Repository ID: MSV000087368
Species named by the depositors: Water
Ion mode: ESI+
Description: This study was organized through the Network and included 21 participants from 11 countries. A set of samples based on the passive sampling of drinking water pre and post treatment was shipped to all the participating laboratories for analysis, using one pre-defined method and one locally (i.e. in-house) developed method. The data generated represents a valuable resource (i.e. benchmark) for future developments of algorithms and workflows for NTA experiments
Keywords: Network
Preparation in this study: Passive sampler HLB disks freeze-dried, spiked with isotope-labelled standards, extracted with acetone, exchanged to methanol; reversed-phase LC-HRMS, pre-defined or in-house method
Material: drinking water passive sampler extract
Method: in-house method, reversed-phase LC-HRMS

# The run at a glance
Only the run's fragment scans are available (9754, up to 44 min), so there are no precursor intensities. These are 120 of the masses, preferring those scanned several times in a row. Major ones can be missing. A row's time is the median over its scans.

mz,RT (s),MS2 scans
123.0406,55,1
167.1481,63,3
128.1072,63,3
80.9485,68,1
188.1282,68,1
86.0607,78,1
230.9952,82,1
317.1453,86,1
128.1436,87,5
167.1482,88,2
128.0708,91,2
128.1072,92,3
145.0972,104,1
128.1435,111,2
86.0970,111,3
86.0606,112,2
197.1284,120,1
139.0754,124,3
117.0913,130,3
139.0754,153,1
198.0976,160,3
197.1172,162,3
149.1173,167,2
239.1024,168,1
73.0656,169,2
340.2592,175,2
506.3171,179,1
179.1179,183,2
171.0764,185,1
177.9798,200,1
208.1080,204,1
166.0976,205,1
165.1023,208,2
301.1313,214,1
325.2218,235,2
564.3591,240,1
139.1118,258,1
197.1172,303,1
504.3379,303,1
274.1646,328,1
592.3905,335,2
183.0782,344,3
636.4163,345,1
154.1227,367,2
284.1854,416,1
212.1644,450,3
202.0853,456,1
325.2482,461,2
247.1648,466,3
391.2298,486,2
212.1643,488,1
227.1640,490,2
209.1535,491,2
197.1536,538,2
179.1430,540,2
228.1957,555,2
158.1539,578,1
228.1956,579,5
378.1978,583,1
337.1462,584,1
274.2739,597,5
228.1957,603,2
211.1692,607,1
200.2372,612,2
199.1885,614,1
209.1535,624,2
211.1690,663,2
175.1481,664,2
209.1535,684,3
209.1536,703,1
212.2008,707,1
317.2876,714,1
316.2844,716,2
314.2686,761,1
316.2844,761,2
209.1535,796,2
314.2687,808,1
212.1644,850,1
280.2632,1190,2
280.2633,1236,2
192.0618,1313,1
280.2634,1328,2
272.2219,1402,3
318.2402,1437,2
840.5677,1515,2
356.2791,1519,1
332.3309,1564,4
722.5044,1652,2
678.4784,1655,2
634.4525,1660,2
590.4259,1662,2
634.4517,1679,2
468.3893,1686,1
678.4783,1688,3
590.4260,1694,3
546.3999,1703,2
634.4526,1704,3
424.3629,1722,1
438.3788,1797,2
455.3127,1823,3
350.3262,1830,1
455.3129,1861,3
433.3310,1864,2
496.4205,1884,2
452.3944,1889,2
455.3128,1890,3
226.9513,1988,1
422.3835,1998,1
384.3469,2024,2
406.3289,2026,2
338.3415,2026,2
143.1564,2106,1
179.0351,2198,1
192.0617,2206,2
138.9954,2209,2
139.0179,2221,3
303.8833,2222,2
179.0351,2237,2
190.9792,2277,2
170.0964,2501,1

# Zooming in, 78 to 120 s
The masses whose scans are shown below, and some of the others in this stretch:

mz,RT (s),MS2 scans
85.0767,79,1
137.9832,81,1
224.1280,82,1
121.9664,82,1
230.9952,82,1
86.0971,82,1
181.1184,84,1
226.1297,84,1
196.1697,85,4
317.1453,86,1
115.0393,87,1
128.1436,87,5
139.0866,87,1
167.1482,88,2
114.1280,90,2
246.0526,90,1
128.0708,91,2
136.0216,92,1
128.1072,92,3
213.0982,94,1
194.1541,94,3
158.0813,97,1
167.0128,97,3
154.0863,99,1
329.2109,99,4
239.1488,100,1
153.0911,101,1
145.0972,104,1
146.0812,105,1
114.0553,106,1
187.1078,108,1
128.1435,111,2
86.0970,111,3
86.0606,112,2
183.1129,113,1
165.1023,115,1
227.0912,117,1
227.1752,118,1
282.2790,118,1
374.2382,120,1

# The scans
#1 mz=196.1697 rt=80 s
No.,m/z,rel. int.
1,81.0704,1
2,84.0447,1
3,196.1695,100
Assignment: Ion formula C12H22NO+; adduct and structure open.
Candidates for C12H21NO [M+H]+, with the chance of each: 7% N-prop-2-ynylnonanamide, C#CCNC(=O)CCCCCCCC; 3% CCCCCC=CCC1CCC(=O)N1 (in silico); 90% other

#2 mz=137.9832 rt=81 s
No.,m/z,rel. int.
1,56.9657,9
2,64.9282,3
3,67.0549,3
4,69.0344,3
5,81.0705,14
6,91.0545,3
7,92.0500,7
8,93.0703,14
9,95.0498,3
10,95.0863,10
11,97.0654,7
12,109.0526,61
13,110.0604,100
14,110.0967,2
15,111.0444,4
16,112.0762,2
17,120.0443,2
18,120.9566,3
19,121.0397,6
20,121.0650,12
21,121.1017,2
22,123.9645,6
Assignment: No annotation.

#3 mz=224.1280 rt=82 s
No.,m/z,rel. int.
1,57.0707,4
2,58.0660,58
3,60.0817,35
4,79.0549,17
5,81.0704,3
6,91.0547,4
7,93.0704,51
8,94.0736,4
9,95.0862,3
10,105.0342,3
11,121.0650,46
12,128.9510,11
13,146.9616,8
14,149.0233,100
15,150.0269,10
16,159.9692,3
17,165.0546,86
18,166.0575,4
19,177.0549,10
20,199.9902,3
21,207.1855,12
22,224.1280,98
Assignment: Losses from the precursor: C3H9N to 165.0546. Tentative composition C12H18NO3+.

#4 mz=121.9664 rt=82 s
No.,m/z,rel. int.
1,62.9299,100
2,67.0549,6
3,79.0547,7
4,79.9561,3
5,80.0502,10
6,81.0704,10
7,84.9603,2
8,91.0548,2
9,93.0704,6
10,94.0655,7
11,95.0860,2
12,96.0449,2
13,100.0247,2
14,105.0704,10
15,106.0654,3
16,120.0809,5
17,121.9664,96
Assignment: Not annotated.

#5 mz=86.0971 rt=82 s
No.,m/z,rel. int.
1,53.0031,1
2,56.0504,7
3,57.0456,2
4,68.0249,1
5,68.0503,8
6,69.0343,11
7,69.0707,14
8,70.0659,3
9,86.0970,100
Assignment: Losses from the precursor: NH3 to 69.0707. Tentative composition C5H12N+.
Candidates, with the chance of each: 13% Piperidine, C1CCNCC1 as [M+H]+; 8% methyl-methylidene-propan-2-ylazanium, C=[N+](C)C(C)C as [M]+; 3% 2-methylbutan-1-imine, CCC(C)C=N as [M+H]+; 76% other

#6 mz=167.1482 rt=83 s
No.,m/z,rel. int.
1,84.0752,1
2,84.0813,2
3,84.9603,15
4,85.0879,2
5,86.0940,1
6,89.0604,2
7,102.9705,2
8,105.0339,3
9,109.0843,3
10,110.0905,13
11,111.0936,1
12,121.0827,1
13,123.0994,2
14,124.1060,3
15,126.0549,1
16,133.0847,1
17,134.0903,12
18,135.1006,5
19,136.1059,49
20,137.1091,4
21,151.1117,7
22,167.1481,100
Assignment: Losses from the precursor: CH5N to 136.1059.

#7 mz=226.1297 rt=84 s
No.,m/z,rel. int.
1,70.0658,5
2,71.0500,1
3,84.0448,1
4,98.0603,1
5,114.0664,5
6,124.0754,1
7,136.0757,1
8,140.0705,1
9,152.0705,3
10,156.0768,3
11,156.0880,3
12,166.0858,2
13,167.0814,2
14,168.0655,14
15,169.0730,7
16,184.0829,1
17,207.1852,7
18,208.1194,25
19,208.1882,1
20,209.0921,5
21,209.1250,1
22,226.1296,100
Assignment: Losses from the precursor: H2O to 208.1194. By mass alone: 168.0655 C8H10NO3+, 167.0814 C8H11N2O2+, 156.0768 C6H10N3O2+, 152.0705 C8H10NO2+, 114.0664 C4H8N3O+.

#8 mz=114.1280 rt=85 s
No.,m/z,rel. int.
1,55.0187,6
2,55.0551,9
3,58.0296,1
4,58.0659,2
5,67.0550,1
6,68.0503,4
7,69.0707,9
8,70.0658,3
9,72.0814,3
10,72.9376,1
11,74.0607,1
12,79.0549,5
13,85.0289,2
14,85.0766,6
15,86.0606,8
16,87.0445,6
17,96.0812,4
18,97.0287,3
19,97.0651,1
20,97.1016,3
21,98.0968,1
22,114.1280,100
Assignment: Losses from the precursor: NH3 to 97.1016, C3H6 to 72.0814, C2H7N to 69.0707, C3H9N to 55.0551. Likely formula C7H15N ([M+H]+, ion C7H16N+).

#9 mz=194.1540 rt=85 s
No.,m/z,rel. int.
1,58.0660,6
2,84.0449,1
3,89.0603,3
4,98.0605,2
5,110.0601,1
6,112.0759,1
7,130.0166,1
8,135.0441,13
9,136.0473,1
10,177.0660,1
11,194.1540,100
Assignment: Tentative composition C12H20NO+. The call may need more than this one scan.

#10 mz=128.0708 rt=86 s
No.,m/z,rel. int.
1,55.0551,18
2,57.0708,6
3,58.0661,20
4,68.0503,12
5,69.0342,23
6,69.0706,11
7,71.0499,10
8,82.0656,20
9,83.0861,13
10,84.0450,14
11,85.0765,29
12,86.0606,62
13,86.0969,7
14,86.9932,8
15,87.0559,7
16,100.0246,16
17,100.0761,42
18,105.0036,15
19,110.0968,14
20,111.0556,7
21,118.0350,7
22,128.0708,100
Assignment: Losses from the precursor: CO to 100.0761, C2H2O to 86.0606, CH2O2 to 82.0656, C2H4O2 to 68.0503. Tentative composition C6H10NO2+.

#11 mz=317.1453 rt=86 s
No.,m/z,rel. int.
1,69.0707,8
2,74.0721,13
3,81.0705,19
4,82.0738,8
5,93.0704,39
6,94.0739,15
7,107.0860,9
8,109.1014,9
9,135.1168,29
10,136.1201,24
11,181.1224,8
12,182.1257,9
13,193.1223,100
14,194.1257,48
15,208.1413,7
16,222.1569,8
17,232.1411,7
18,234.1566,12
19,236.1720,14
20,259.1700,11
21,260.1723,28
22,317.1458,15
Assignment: By mass alone: 135.1168 C10H15+, 109.1014 C8H13+, 107.0860 C8H11+.

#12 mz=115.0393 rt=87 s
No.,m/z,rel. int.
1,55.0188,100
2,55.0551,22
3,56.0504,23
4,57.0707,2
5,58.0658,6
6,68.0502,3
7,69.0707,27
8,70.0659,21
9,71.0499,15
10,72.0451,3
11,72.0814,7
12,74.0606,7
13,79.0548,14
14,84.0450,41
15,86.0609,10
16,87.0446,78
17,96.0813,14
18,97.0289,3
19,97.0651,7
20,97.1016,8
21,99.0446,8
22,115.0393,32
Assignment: Losses from the precursor: CO to 87.0446, CO2 to 71.0499, C2H4O2 to 55.0188.

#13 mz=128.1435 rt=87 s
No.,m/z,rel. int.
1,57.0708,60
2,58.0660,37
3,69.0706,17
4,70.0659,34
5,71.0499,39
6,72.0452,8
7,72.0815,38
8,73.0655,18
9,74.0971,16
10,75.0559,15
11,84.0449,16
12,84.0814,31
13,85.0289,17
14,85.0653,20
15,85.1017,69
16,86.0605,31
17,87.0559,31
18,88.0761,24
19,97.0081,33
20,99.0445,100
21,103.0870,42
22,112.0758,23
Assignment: Losses from the precursor: C4H8 to 72.0815, C3H9N to 69.0706. Likely formula C8H17N ([M+H]+, ion C8H18N+). Some main peaks are unassigned, so the spectrum may be mixed.

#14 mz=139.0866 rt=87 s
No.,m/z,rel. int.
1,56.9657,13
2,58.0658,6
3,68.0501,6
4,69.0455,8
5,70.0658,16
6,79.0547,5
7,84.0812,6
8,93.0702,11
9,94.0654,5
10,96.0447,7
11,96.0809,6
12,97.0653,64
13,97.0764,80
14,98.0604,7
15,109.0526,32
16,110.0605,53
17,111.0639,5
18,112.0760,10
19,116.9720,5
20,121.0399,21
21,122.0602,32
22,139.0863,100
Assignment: Losses from the precursor: NH3 to 122.0602, HCN to 112.0760, C2H2O to 97.0764. Likely formula C7H10N2O ([M+H]+, ion C7H11N2O+).
Candidates for C7H10N2O [M+H]+, with the chance of each: 20% 3-imino-5,6,7,8-tetrahydropyrrolizin-1-ol, N=C1C=C(O)C2CCCN12; 7% 1,2,3,3a,4,6-hexahydroindazol-5-one, O=C1CC=C2NNCC2C1; 73% other

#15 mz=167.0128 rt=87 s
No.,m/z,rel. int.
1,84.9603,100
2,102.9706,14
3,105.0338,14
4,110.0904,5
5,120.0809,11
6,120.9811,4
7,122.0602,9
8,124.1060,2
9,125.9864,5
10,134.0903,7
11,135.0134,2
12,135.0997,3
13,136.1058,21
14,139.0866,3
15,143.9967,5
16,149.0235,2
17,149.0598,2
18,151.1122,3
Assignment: Likely calcium adduct ion: CaC5H7N2O2+. A better scan would help confirm this.

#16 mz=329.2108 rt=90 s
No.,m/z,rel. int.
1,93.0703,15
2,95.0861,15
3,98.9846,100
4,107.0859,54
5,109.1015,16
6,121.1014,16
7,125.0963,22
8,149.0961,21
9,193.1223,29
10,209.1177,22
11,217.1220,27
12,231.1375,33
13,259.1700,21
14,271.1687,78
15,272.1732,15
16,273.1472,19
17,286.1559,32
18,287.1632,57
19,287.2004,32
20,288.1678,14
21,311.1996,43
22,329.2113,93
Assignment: Losses from the precursor: H2O to 311.1996, C2H2O to 287.2004, C3H6 to 287.1632. Likely formula C21H28O3 ([M+H]+, ion C21H29O3+).
Candidates for C21H28O3 [M+H]+, with the chance of each: 8% CCCCCc1cc(O)c2c(c1)OC(C)(C)C1=C2C(=O)C(C)CC1; 8% CCCCCc1cc(O)c2c(c1)OC(C)(C)C1=C2CC(C)CC1=O; 84% other

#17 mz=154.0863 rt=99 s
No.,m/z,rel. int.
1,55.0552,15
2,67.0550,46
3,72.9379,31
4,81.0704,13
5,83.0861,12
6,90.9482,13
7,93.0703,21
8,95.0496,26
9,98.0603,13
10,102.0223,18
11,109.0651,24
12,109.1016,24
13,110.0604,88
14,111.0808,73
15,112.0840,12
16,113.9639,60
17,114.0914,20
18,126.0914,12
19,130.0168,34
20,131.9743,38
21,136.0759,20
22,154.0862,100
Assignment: Ion formula C8H12NO2+; adduct and structure open.

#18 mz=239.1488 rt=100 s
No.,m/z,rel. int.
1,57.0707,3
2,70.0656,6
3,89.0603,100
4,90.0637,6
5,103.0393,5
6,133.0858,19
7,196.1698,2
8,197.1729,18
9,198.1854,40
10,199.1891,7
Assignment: Likely formula C10H22O6 ([M+H]+, ion C10H23O6+).
Candidates for C10H22O6 [M+H]+, with the chance of each: 43% pentaethylene glycol, OCCOCCOCCOCCOCCO; 57% other

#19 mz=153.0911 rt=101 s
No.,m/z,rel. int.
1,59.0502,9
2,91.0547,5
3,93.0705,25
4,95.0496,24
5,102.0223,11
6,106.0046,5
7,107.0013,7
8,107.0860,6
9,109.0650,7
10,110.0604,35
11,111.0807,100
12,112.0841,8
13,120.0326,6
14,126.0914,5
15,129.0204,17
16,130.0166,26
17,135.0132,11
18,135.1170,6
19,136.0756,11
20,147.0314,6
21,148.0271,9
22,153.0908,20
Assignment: Ion formula C9H13O2+; adduct and structure open. Possibly formed in the source.

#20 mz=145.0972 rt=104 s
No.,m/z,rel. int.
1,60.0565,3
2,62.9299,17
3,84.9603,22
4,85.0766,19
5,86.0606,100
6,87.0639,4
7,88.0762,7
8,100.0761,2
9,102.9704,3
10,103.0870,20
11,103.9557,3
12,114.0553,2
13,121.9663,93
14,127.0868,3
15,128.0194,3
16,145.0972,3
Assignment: Likely formula C6H12N2O2 ([M+H]+, ion C6H13N2O2+).
Candidates for C6H12N2O2 [M+H]+, with the chance of each: 13% N,N'-Diacetylethylenediamine, CC(=O)NCCNC(C)=O; 87% other

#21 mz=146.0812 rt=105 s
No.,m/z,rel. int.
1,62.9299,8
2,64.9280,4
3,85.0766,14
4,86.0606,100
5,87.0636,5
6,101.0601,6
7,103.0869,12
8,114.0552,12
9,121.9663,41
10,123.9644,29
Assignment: Likely formula C6H11NO3 ([M+H]+, ion C6H12NO3+).

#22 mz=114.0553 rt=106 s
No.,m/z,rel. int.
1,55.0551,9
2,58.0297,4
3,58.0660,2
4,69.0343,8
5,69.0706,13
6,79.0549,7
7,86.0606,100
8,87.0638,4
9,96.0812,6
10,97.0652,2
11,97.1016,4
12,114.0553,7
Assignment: Ion formula C5H8NO2+; adduct and structure open.
Candidates, with the chance of each: 8% Glutarimide, O=C1CCCC(=O)N1 as [M+H]+; 4% glutaramic acid, NC(=O)CCCC(=O)O as [M+H-H2O]+; 3% 5-aminolevulinic acid, NCC(=O)CCC(=O)O as [M+H-H2O]+; 85% other

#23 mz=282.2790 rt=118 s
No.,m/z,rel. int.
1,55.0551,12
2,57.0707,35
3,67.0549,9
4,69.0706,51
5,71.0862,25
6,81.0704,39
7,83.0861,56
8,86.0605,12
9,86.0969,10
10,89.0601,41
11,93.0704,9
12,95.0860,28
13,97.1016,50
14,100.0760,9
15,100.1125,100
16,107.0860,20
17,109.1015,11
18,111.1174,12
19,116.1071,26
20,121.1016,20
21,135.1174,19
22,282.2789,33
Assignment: Ion formula C18H36NO+; adduct and structure open.

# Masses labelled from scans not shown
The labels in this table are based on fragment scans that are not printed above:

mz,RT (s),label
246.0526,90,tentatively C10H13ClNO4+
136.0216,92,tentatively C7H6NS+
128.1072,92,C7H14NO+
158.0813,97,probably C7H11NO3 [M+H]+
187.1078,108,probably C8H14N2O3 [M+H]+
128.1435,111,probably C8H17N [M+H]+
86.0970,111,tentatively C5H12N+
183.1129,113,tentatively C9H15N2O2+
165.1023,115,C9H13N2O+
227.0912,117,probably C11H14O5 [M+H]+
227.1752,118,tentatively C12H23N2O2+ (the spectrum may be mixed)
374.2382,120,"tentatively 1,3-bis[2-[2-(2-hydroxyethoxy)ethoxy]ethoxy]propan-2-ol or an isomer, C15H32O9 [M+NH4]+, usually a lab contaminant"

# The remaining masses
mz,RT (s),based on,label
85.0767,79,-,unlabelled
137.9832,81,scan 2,unlabelled
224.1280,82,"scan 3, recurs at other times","tentatively C12H18NO3+ (perhaps background, or a peak's tail)"
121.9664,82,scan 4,unlabelled
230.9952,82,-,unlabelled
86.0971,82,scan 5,tentatively C5H12N+
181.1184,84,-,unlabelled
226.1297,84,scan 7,unlabelled
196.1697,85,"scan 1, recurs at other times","C12H22NO+ (perhaps background, or a peak's tail)"
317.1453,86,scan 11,unlabelled
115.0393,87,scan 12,unlabelled
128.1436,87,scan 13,probably C8H17N [M+H]+ (the spectrum may be mixed)
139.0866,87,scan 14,probably C7H10N2O [M+H]+
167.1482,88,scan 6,unlabelled
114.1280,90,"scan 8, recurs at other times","probably C7H15N [M+H]+ (perhaps background, or a peak's tail)"
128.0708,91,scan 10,tentatively C6H10NO2+
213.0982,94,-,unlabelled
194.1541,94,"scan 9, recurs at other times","tentatively C12H20NO+ (perhaps background, or a peak's tail)"
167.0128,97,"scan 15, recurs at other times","probably a calcium adduct ion (perhaps background, or a peak's tail)"
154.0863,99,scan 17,C8H12NO2+
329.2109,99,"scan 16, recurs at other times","probably C21H28O3 [M+H]+ (perhaps background, or a peak's tail)"
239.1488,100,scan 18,probably C10H22O6 [M+H]+
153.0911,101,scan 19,C9H13O2+
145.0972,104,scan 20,probably C6H12N2O2 [M+H]+
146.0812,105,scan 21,probably C6H11NO3 [M+H]+
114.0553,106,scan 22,C5H8NO2+
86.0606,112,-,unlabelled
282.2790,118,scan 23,C18H36NO+